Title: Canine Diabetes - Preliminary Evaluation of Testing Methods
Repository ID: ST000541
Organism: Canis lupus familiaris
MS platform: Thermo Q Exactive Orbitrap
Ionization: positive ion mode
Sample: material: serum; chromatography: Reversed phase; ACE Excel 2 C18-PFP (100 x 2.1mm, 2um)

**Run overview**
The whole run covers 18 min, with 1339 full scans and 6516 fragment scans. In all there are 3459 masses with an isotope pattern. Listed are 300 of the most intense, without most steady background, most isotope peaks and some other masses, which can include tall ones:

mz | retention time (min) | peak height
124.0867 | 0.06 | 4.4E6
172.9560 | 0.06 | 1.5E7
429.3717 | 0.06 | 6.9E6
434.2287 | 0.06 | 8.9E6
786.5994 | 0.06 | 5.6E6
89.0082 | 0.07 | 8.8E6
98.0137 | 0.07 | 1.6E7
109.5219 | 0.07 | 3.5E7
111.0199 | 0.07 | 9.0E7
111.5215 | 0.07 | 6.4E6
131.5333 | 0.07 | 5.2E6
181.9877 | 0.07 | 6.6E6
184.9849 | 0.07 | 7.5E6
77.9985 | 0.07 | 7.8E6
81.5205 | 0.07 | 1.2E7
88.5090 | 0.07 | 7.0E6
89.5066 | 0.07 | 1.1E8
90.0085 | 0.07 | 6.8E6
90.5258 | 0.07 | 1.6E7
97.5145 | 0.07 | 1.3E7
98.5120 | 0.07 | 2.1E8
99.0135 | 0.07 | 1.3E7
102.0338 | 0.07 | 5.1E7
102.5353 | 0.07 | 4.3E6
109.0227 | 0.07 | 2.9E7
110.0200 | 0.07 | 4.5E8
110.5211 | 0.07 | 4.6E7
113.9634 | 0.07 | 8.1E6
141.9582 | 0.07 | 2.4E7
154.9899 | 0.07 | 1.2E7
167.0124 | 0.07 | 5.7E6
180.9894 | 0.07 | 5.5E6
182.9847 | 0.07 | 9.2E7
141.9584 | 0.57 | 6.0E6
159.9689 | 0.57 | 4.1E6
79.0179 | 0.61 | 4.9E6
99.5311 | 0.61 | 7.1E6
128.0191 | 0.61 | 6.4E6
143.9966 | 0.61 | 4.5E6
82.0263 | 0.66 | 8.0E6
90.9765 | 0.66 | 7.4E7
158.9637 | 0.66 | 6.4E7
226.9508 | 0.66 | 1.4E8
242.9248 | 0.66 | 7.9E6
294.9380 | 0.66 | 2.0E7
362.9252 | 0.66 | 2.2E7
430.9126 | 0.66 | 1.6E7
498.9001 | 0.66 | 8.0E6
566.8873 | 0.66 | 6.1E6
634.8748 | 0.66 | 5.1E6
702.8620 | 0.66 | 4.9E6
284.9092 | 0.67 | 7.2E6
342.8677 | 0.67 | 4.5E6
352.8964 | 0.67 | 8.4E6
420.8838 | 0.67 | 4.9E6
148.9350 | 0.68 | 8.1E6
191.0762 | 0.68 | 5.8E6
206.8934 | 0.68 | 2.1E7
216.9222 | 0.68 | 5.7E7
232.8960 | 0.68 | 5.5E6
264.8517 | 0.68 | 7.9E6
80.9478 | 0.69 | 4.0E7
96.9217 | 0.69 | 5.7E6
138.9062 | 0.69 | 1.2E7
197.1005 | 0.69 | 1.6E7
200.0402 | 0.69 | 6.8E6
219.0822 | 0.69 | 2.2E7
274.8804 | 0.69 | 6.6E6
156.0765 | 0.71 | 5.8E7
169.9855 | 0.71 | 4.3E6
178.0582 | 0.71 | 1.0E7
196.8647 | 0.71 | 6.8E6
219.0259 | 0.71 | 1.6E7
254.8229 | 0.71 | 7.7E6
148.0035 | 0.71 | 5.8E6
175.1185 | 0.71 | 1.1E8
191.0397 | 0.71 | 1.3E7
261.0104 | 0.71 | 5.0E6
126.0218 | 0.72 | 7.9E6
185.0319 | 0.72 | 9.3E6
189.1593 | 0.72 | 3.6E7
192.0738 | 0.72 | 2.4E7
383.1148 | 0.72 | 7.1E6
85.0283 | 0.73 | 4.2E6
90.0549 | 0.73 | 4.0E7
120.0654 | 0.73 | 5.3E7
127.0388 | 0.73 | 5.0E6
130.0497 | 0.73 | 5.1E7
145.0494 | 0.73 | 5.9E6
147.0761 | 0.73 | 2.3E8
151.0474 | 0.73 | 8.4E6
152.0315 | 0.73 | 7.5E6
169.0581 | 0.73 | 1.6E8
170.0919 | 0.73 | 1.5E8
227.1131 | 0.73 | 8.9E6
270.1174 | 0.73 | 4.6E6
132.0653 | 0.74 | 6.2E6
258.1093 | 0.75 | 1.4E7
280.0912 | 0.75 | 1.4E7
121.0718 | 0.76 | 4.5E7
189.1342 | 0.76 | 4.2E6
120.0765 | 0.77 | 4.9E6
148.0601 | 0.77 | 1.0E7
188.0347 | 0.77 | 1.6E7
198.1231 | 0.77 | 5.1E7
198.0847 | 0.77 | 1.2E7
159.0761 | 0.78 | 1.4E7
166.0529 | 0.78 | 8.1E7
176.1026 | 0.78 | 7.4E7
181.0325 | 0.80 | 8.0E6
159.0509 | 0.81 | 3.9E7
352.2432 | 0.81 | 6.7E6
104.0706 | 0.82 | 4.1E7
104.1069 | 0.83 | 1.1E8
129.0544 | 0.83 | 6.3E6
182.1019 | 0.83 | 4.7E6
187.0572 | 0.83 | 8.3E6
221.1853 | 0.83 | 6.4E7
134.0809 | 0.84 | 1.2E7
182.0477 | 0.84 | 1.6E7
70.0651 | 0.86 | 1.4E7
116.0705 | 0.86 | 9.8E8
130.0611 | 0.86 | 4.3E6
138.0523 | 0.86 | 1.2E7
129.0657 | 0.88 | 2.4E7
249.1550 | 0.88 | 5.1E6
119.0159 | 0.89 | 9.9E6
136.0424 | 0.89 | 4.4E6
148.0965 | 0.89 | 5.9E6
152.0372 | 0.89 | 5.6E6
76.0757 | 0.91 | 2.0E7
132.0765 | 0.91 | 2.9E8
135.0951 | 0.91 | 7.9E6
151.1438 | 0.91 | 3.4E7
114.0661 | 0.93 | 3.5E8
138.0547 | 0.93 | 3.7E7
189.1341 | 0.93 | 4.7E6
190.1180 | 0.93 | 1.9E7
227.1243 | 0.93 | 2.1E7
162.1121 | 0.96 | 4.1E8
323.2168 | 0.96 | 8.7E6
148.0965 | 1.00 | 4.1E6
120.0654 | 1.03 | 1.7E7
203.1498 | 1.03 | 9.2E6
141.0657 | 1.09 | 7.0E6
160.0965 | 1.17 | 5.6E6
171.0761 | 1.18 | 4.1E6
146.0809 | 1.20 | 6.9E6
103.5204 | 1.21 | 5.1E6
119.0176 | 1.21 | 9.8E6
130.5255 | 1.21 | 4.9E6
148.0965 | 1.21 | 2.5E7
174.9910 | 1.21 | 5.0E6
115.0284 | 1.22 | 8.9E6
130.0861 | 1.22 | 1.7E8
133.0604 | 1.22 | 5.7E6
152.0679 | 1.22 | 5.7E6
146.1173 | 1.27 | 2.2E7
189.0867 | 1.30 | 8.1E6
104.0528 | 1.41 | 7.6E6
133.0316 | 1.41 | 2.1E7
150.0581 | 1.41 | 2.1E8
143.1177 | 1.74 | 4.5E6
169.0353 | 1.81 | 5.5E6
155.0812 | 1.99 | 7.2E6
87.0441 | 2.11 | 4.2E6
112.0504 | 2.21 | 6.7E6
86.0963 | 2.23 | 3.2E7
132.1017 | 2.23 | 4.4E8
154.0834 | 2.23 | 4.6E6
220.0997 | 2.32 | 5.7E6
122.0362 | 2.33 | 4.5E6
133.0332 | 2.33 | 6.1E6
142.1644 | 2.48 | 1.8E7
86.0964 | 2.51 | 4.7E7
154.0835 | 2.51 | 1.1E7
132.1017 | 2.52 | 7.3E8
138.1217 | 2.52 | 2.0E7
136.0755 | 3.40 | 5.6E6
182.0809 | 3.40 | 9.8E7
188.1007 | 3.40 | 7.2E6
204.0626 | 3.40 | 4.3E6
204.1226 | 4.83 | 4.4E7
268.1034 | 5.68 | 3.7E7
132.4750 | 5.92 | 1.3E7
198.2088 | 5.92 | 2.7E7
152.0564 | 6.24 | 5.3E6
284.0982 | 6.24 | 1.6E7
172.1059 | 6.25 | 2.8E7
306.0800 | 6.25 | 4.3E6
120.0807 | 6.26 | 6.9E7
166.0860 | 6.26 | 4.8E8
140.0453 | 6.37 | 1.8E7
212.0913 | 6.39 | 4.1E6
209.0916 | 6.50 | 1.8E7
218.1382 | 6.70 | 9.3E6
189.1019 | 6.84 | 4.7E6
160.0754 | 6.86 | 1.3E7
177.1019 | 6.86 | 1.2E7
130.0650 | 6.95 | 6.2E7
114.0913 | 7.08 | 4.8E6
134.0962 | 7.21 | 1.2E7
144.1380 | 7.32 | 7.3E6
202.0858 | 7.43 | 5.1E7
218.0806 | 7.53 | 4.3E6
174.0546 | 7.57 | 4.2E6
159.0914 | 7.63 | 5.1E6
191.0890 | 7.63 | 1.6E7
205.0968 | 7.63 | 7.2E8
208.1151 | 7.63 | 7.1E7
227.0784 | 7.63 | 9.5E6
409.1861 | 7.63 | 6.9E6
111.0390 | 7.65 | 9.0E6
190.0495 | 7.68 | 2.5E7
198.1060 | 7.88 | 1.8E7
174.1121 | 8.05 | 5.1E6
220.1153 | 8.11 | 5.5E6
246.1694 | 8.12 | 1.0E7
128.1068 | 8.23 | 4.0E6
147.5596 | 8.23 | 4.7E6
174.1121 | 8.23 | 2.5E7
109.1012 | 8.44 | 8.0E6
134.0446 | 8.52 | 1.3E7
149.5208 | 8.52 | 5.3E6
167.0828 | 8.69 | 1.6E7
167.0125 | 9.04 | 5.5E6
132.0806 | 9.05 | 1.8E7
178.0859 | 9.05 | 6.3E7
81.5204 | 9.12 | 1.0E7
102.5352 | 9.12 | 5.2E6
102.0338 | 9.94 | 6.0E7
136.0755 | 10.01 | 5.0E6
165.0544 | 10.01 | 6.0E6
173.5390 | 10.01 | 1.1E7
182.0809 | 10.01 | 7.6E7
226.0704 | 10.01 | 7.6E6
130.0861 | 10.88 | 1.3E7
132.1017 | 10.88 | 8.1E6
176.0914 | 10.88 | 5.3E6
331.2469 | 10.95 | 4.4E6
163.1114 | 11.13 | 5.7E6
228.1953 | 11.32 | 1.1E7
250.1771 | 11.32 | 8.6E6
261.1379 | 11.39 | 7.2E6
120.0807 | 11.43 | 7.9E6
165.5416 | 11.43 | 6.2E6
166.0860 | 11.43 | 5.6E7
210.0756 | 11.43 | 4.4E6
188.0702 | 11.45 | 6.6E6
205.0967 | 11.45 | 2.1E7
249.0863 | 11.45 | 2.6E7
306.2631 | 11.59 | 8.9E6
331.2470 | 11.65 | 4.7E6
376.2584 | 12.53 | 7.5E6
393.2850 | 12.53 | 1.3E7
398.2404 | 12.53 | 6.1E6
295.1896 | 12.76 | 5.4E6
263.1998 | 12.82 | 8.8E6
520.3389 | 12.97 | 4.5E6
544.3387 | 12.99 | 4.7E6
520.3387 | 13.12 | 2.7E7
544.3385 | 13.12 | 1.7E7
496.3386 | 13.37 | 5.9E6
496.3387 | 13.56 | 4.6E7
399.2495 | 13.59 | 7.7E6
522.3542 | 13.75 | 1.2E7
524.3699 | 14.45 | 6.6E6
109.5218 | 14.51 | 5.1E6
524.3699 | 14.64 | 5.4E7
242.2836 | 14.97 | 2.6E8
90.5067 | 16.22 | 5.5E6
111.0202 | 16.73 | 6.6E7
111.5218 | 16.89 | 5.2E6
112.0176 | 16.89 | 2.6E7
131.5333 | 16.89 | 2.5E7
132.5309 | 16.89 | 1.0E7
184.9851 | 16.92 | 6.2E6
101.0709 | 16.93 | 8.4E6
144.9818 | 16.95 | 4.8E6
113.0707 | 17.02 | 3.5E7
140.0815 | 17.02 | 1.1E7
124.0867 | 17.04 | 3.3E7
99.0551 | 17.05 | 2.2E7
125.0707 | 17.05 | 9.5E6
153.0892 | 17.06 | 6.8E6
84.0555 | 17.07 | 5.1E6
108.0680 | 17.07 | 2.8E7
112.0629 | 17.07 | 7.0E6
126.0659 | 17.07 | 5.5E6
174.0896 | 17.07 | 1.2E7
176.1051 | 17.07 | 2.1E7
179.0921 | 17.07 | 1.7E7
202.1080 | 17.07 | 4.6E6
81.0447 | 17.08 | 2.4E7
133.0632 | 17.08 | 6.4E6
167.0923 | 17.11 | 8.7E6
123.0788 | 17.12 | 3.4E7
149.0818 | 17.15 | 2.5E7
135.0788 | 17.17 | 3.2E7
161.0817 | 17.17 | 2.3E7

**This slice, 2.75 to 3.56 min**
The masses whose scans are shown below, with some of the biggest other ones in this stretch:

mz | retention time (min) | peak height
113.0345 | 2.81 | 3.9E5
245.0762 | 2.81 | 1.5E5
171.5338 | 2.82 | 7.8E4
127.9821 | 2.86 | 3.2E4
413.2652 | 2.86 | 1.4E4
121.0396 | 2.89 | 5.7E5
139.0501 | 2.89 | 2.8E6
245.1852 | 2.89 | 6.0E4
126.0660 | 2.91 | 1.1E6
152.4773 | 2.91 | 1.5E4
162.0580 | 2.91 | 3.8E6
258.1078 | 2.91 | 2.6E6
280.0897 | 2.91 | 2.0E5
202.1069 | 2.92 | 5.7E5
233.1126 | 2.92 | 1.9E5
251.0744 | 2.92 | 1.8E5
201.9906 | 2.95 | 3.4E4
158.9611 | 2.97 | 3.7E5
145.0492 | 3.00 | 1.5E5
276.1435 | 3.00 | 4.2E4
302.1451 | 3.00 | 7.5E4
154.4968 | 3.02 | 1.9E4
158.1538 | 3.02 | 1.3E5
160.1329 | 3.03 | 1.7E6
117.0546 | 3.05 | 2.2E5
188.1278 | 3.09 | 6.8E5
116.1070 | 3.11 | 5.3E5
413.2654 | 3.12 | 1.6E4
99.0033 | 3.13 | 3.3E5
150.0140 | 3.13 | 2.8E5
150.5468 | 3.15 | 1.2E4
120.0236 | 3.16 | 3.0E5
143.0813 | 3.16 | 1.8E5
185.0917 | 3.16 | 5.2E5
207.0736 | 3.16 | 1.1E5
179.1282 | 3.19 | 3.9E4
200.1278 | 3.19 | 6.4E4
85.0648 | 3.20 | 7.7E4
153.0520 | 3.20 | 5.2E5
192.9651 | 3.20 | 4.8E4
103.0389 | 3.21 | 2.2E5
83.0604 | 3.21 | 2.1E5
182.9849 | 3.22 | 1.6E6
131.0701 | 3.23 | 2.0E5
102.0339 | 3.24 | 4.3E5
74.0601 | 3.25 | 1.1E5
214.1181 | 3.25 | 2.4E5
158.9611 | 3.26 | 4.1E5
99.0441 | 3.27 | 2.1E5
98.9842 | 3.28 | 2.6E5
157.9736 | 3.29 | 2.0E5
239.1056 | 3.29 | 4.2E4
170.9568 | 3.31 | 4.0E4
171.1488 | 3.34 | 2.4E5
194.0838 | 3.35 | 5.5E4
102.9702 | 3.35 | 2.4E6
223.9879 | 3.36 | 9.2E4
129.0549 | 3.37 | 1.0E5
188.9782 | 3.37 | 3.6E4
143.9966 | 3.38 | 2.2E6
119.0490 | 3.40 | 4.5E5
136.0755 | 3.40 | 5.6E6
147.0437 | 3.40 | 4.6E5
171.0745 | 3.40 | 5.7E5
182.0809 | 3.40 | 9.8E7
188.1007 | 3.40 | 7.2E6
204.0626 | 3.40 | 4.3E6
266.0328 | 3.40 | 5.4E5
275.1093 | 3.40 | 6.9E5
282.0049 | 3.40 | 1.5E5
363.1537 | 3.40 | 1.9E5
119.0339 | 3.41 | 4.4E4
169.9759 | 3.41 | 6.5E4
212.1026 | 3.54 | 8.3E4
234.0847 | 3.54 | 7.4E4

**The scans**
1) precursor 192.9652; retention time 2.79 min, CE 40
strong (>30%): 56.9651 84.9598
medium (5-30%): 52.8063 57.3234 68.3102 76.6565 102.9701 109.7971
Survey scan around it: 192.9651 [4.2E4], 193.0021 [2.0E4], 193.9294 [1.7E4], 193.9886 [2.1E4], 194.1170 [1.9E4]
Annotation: Likely calcium adduct ion: CaC3H5O7+. Confidence 0.89.

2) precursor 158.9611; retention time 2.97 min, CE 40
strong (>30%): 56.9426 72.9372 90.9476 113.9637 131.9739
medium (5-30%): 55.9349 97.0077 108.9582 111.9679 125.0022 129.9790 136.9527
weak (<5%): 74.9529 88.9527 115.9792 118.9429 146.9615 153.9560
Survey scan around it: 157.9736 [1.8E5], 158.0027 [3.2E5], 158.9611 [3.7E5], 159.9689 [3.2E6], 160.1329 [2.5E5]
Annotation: Reads as inorganic or metal-containing ion. Confidence 0.80.

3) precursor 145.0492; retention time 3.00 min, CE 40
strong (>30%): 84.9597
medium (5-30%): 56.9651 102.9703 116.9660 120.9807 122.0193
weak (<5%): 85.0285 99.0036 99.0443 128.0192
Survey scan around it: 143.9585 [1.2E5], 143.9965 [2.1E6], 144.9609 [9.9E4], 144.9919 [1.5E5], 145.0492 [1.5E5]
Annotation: Ion formula probably C6H9O4+. Some main peaks are unassigned, so the spectrum may be mixed. The spectrum may be mixed.

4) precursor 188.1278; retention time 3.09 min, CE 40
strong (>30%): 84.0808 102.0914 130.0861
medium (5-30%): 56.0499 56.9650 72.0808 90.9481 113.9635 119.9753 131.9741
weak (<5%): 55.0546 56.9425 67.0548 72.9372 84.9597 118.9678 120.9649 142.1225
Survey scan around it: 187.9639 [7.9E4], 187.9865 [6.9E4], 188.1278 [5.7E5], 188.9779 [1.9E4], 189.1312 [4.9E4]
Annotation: Likely formula C9H17NO3 ([M+H]+, ion C9H18NO3+). Confidence 0.96. Likely class: Carboxylic acids and derivatives.
Possible structures for C9H17NO3 [M+H]+ (probability): CCC(NC(C)CC(C)=O)C(=O)O (in silico) 0.20 | CC(=O)CC(C)NC(C)(C)C(=O)O 0.12 | 3-methyl-2-(3-oxobutylamino)butanoic acid, CC(=O)CCNC(C(=O)O)C(C)C 0.03 | something else 0.65
Annotated peaks: 56.0499 C3H6N+ | 72.0808 C4H10N+ | 84.0808 C5H10N+ | 102.0914 C5H12NO+ | 130.0861 C6H12NO2+

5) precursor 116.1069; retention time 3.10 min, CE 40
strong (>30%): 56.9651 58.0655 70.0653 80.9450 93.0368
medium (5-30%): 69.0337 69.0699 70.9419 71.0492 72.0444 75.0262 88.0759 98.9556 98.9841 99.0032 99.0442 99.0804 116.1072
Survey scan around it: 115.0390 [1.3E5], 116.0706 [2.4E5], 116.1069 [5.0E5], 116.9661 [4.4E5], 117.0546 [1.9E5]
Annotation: Ion formula C6H14NO+; adduct and structure open. Confidence 0.91.
Annotated peaks: 58.0655 C3H8N+ | 69.0699 C5H9+ | 70.0653 C4H8N+ | 71.0492 C4H7O+ | 72.0444 C3H6NO+ | 88.0759 C4H10NO+ | 99.0804 C6H11O+ | 116.1072 precursor

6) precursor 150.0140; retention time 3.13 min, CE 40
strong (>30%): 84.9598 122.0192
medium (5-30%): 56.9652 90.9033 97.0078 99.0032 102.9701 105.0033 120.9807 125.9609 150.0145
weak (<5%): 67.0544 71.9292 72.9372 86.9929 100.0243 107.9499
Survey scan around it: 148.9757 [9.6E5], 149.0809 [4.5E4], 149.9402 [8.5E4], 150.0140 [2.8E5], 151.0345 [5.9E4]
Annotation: Reads as inorganic or metal-containing ion. Confidence 0.80.

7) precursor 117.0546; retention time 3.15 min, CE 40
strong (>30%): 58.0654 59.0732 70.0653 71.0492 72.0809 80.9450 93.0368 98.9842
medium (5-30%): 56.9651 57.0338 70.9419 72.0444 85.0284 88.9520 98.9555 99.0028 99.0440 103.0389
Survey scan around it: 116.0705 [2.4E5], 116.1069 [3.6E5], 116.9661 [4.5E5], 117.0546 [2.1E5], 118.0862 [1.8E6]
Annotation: Losses from the precursor: CH2O2 to 71.0492. No formula scored well. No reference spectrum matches. The spectrum may be mixed.

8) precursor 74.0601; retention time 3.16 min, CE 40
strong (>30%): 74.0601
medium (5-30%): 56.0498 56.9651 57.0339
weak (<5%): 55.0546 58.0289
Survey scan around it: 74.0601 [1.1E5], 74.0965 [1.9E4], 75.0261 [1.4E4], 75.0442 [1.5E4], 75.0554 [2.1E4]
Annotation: Likely formula C3H7NO ([M+H]+, ion C3H8NO+). Confidence 0.98.
Possible structures for C3H7NO [M+H]+ (probability): Aminoacetone, CC(=O)CN 0.43 | Propanamide, CCC(N)=O 0.04 | 3-Aminopropanal, NCCC=O 0.03 | something else 0.50
Annotated peaks: 56.0498 C3H6N+ | 57.0339 C3H5O+ | 58.0289 C2H4NO+ | 74.0601 precursor

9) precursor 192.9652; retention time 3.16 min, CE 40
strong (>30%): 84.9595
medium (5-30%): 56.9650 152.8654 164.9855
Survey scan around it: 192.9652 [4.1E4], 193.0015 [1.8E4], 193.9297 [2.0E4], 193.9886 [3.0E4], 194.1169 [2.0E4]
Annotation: Reads as inorganic or metal-containing ion. Confidence 0.65.

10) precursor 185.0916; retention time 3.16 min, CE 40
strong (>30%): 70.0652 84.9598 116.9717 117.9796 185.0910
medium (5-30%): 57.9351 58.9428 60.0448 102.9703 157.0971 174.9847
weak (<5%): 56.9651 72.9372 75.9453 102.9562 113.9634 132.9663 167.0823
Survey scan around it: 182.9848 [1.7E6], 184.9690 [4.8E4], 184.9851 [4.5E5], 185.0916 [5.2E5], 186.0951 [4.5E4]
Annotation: Ion formula probably C8H13N2O3+. The spectrum may be mixed.

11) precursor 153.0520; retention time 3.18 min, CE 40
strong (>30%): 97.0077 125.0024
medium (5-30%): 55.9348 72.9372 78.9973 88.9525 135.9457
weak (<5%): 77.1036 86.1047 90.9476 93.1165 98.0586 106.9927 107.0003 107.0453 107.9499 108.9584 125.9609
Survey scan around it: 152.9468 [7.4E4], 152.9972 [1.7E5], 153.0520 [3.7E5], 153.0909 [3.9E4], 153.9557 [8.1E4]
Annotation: Ion formula C6H10NaO3+; adduct and structure open. This ion alone may not settle the call. Some main peaks are unassigned, so the spectrum may be mixed.

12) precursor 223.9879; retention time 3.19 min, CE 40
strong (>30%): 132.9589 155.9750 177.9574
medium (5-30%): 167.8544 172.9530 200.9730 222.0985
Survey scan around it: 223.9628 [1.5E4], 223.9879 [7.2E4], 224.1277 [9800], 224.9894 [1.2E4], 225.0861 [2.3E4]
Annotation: Reads as inorganic or metal-containing ion. Confidence 0.65.

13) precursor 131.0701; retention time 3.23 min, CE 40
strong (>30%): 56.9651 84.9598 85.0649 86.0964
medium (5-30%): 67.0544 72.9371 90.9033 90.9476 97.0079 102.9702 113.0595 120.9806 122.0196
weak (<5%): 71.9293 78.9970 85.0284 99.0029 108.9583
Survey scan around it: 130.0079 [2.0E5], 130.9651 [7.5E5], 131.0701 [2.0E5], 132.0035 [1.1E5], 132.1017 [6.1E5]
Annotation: Losses from the precursor: CH2O2 to 85.0649. No formula scored well. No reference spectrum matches. The spectrum may be mixed.

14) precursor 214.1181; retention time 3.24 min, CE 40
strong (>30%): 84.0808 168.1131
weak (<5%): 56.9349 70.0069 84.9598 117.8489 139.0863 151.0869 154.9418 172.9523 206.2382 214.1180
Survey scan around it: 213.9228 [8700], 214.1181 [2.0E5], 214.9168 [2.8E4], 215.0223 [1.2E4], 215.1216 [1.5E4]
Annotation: Likely formula C9H15N3O3 ([M+H]+, ion C9H16N3O3+). Confidence 0.98. Likely class: Carboxylic acids and derivatives.
Possible structures for C9H15N3O3 [M+H]+ (probability): NC(CCCCn1cc[nH]c1=O)C(=O)O (in silico) 0.11 | something else 0.89
Annotated peaks: 84.0808 C5H10N+ | 168.1131 C8H14N3O+ | 214.1180 precursor

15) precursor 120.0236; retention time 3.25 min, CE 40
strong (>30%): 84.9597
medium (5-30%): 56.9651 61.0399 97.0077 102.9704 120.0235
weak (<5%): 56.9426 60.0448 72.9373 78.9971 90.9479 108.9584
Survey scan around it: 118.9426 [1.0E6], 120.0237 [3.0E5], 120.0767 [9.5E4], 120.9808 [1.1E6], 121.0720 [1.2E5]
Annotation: Reads as inorganic or metal-containing ion. Confidence 0.80.

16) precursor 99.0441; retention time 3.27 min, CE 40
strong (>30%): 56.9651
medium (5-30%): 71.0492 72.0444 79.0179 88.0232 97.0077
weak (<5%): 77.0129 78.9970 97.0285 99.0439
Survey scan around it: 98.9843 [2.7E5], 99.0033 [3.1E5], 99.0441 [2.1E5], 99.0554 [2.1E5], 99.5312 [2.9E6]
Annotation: Ion formula probably C5H7O2+. This ion alone may not settle the call. Some main peaks are unassigned, so the spectrum may be mixed. The spectrum may be mixed.

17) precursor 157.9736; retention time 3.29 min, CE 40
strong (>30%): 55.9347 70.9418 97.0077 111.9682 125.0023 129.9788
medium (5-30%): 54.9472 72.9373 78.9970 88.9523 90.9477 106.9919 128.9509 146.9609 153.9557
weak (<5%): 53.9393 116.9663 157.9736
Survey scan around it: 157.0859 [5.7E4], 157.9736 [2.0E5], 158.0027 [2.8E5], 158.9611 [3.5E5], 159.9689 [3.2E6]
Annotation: Reads as inorganic or metal-containing ion. Confidence 0.80. The spectrum may be mixed.

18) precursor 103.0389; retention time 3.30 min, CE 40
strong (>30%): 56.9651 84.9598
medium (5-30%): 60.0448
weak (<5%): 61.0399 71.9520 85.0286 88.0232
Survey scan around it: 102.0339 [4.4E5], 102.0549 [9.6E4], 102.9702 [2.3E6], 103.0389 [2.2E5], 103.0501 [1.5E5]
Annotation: Ion formula probably C4H7O3+. The call may need more than this one scan. Some main peaks are unassigned, so the spectrum may be mixed. The spectrum may be mixed.

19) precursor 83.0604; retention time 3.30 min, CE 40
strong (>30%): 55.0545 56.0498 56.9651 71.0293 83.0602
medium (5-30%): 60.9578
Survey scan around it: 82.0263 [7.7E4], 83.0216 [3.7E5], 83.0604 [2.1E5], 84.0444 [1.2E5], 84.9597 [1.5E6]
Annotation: Likely formula C4H6N2 ([M+H]+, ion C4H7N2+). The spectrum may be mixed.

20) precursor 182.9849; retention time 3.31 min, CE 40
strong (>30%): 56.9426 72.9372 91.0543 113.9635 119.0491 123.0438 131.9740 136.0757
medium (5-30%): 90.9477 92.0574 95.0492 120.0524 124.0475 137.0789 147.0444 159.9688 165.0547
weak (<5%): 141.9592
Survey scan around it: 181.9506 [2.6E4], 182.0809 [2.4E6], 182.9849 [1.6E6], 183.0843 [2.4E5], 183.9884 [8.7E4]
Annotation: No formula scored well. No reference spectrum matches.

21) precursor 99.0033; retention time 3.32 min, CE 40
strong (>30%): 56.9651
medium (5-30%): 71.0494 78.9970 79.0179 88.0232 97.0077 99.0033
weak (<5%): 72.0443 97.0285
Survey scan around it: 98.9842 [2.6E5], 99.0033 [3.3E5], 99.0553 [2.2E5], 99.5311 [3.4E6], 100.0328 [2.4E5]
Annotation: No formula scored well. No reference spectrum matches. The spectrum may be mixed.

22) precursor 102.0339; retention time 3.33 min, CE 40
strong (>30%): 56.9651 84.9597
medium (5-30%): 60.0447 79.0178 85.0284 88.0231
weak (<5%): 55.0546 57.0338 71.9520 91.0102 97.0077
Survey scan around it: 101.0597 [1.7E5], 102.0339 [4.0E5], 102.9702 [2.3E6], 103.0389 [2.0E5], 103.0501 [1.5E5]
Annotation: No formula scored well. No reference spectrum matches. The spectrum may be mixed.

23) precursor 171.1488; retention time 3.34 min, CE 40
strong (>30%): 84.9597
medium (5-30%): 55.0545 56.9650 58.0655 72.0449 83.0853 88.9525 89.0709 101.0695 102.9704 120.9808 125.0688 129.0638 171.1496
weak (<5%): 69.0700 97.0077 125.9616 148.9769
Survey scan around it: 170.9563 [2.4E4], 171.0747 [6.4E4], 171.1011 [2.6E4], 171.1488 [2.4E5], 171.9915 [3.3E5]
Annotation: Ion formula probably C9H19N2O+. Some main peaks are unassigned, so the spectrum may be mixed.

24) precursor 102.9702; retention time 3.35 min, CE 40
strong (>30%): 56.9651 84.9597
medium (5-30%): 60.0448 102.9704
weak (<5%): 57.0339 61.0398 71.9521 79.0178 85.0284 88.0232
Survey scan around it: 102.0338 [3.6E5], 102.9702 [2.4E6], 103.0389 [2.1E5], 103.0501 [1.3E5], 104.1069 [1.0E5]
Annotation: Losses from the precursor: H2O to 84.9597, CH2O2 to 56.9651. No formula scored well. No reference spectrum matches.

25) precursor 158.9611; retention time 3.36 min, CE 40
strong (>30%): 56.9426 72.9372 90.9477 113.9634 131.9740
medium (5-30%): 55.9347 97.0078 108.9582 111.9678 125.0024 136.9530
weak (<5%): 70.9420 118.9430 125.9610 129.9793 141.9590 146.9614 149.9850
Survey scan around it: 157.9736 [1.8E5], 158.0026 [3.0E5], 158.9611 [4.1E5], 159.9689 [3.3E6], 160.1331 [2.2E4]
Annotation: Reads as inorganic or metal-containing ion. Confidence 0.80.

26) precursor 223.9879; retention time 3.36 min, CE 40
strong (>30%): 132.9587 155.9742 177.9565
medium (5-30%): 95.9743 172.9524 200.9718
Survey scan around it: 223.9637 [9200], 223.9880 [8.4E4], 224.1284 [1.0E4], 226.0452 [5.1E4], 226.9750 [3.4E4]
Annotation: Reads as inorganic or metal-containing ion. Confidence 0.80.

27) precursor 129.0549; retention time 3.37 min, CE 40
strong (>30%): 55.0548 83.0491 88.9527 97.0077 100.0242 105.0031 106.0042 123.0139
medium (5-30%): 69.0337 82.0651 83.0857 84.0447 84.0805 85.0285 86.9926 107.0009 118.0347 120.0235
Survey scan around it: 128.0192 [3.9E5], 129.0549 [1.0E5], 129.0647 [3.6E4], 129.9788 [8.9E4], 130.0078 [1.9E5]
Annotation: Losses from the precursor: CH2O2 to 83.0491, C2H2O3 to 55.0548. No formula scored well. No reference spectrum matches. The spectrum may be mixed.

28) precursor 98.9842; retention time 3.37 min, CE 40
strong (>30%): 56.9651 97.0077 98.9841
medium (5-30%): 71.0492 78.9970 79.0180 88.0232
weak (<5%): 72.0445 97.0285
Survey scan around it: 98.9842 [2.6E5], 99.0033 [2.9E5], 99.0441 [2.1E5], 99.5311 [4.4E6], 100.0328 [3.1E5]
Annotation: No formula scored well. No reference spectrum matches. The spectrum may be mixed.

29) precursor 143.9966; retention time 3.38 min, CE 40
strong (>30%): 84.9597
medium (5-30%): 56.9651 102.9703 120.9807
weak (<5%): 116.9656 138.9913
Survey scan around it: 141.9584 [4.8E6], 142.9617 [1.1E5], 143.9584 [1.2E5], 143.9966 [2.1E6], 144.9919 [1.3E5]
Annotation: Reads as inorganic or metal-containing ion. Confidence 0.80.

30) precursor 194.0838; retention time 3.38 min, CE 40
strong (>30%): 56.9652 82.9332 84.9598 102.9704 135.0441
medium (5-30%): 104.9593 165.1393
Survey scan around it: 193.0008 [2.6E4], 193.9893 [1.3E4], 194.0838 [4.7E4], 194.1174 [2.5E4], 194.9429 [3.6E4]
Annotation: Ion formula probably C7H16NO3S+. A better scan would help confirm this. Some main peaks are unassigned, so the spectrum may be mixed. The spectrum may be mixed.

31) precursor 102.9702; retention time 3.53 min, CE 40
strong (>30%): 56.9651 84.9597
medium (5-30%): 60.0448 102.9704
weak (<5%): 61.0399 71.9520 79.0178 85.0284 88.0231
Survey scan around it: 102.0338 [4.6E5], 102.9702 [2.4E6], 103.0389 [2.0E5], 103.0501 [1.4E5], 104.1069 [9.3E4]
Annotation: Losses from the precursor: H2O to 84.9597, CH2O2 to 56.9651. No formula scored well. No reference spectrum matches.

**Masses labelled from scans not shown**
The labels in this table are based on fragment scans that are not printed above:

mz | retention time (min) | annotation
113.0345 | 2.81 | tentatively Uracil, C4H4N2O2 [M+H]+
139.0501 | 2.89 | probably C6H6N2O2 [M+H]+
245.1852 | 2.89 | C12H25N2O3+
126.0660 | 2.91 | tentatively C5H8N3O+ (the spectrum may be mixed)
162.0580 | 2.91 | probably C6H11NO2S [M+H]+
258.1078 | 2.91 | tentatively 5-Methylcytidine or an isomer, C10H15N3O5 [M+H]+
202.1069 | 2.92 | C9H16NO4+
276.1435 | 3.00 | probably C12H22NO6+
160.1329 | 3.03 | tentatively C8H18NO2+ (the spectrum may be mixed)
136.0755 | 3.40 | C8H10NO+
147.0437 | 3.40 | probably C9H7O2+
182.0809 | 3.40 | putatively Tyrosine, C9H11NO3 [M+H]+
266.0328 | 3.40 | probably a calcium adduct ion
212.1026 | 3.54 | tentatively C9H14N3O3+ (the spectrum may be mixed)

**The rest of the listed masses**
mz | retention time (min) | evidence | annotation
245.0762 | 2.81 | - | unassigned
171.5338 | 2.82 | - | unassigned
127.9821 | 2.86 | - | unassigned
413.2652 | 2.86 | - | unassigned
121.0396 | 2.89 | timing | probably [M+H-H2O]+ of the molecule that gives 139.0501 (C6H6N2O2)
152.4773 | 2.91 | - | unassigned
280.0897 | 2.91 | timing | probably [M+Na]+ of the molecule that gives 258.1078 (tentatively 5-Methylcytidine or an isomer)
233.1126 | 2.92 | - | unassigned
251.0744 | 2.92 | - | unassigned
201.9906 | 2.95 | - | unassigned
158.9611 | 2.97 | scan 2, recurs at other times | probably an inorganic or metal-containing ion (perhaps background, or a peak's tail)
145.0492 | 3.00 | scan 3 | tentatively C6H9O4+ (the spectrum may be mixed)
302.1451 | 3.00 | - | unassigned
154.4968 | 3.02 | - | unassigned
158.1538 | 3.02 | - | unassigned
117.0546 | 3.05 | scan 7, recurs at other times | unassigned (perhaps background, or a peak's tail)
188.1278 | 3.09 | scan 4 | probably C9H17NO3 [M+H]+
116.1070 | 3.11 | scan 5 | C6H14NO+
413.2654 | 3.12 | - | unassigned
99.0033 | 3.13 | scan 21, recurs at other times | unassigned (perhaps background, or a peak's tail)
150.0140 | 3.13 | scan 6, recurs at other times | probably an inorganic or metal-containing ion (perhaps background, or a peak's tail)
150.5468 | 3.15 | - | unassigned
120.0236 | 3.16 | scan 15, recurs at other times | probably an inorganic or metal-containing ion (perhaps background, or a peak's tail)
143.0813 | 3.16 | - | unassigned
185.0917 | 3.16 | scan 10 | tentatively C8H13N2O3+ (the spectrum may be mixed)
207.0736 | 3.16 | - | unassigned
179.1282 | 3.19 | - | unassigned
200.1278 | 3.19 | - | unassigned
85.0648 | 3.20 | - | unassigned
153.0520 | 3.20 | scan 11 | probably C6H10NaO3+ (the spectrum may be mixed)
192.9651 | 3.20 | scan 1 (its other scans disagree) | probably a calcium adduct ion
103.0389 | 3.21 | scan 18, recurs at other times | tentatively C4H7O3+ (the spectrum may be mixed) (perhaps background, or a peak's tail)
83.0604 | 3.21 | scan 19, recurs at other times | probably C4H6N2 [M+H]+ (the spectrum may be mixed) (perhaps background, or a peak's tail)
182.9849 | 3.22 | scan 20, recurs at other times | unassigned (perhaps background, or a peak's tail)
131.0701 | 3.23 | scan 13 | unassigned
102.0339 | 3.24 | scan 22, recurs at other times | unassigned (perhaps background, or a peak's tail)
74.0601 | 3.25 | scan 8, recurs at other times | probably C3H7NO [M+H]+ (perhaps background, or a peak's tail)
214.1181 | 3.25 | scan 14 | probably C9H15N3O3 [M+H]+
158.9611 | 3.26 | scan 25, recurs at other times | probably an inorganic or metal-containing ion (perhaps background, or a peak's tail)
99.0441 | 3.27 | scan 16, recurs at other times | tentatively C5H7O2+ (the spectrum may be mixed) (perhaps background, or a peak's tail)
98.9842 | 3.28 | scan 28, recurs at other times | unassigned (perhaps background, or a peak's tail)
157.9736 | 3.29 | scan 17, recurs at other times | probably an inorganic or metal-containing ion (perhaps background, or a peak's tail)
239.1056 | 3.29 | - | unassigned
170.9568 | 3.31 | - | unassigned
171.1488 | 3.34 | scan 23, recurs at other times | tentatively C9H19N2O+ (the spectrum may be mixed) (perhaps background, or a peak's tail)
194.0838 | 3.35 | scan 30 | tentatively C7H16NO3S+ (the spectrum may be mixed)
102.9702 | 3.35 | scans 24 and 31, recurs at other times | unassigned (perhaps background, or a peak's tail)
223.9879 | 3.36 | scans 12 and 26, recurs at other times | probably an inorganic or metal-containing ion (perhaps background, or a peak's tail)
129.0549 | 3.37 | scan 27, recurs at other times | unassigned (perhaps background, or a peak's tail)
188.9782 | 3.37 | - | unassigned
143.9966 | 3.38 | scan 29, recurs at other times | probably an inorganic or metal-containing ion (perhaps background, or a peak's tail)
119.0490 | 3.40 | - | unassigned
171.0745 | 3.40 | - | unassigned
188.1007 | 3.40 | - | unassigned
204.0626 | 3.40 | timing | probably [M+Na]+ of the molecule that gives 182.0809 (putatively Tyrosine)
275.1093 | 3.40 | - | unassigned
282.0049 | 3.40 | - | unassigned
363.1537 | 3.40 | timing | probably [2M+H]+ of the molecule that gives 182.0809 (putatively Tyrosine)
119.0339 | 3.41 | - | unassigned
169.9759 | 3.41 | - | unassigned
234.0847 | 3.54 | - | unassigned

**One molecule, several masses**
- At 2.89 min, 2 masses probably come from one molecule, C6H6N2O2: 139.0501 [M+H]+ and 121.0396 [M+H-H2O]+.
- At 2.91 min, 2 masses probably come from one molecule, tentatively 5-Methylcytidine or an isomer (C10H15N3O5): 258.1078 [M+H]+ and 280.0897 [M+Na]+.
- At 3.40 min, 3 masses probably come from one molecule, putatively Tyrosine (C9H11NO3): 182.0809 [M+H]+, 204.0626 [M+Na]+ and 363.1537 [2M+H]+.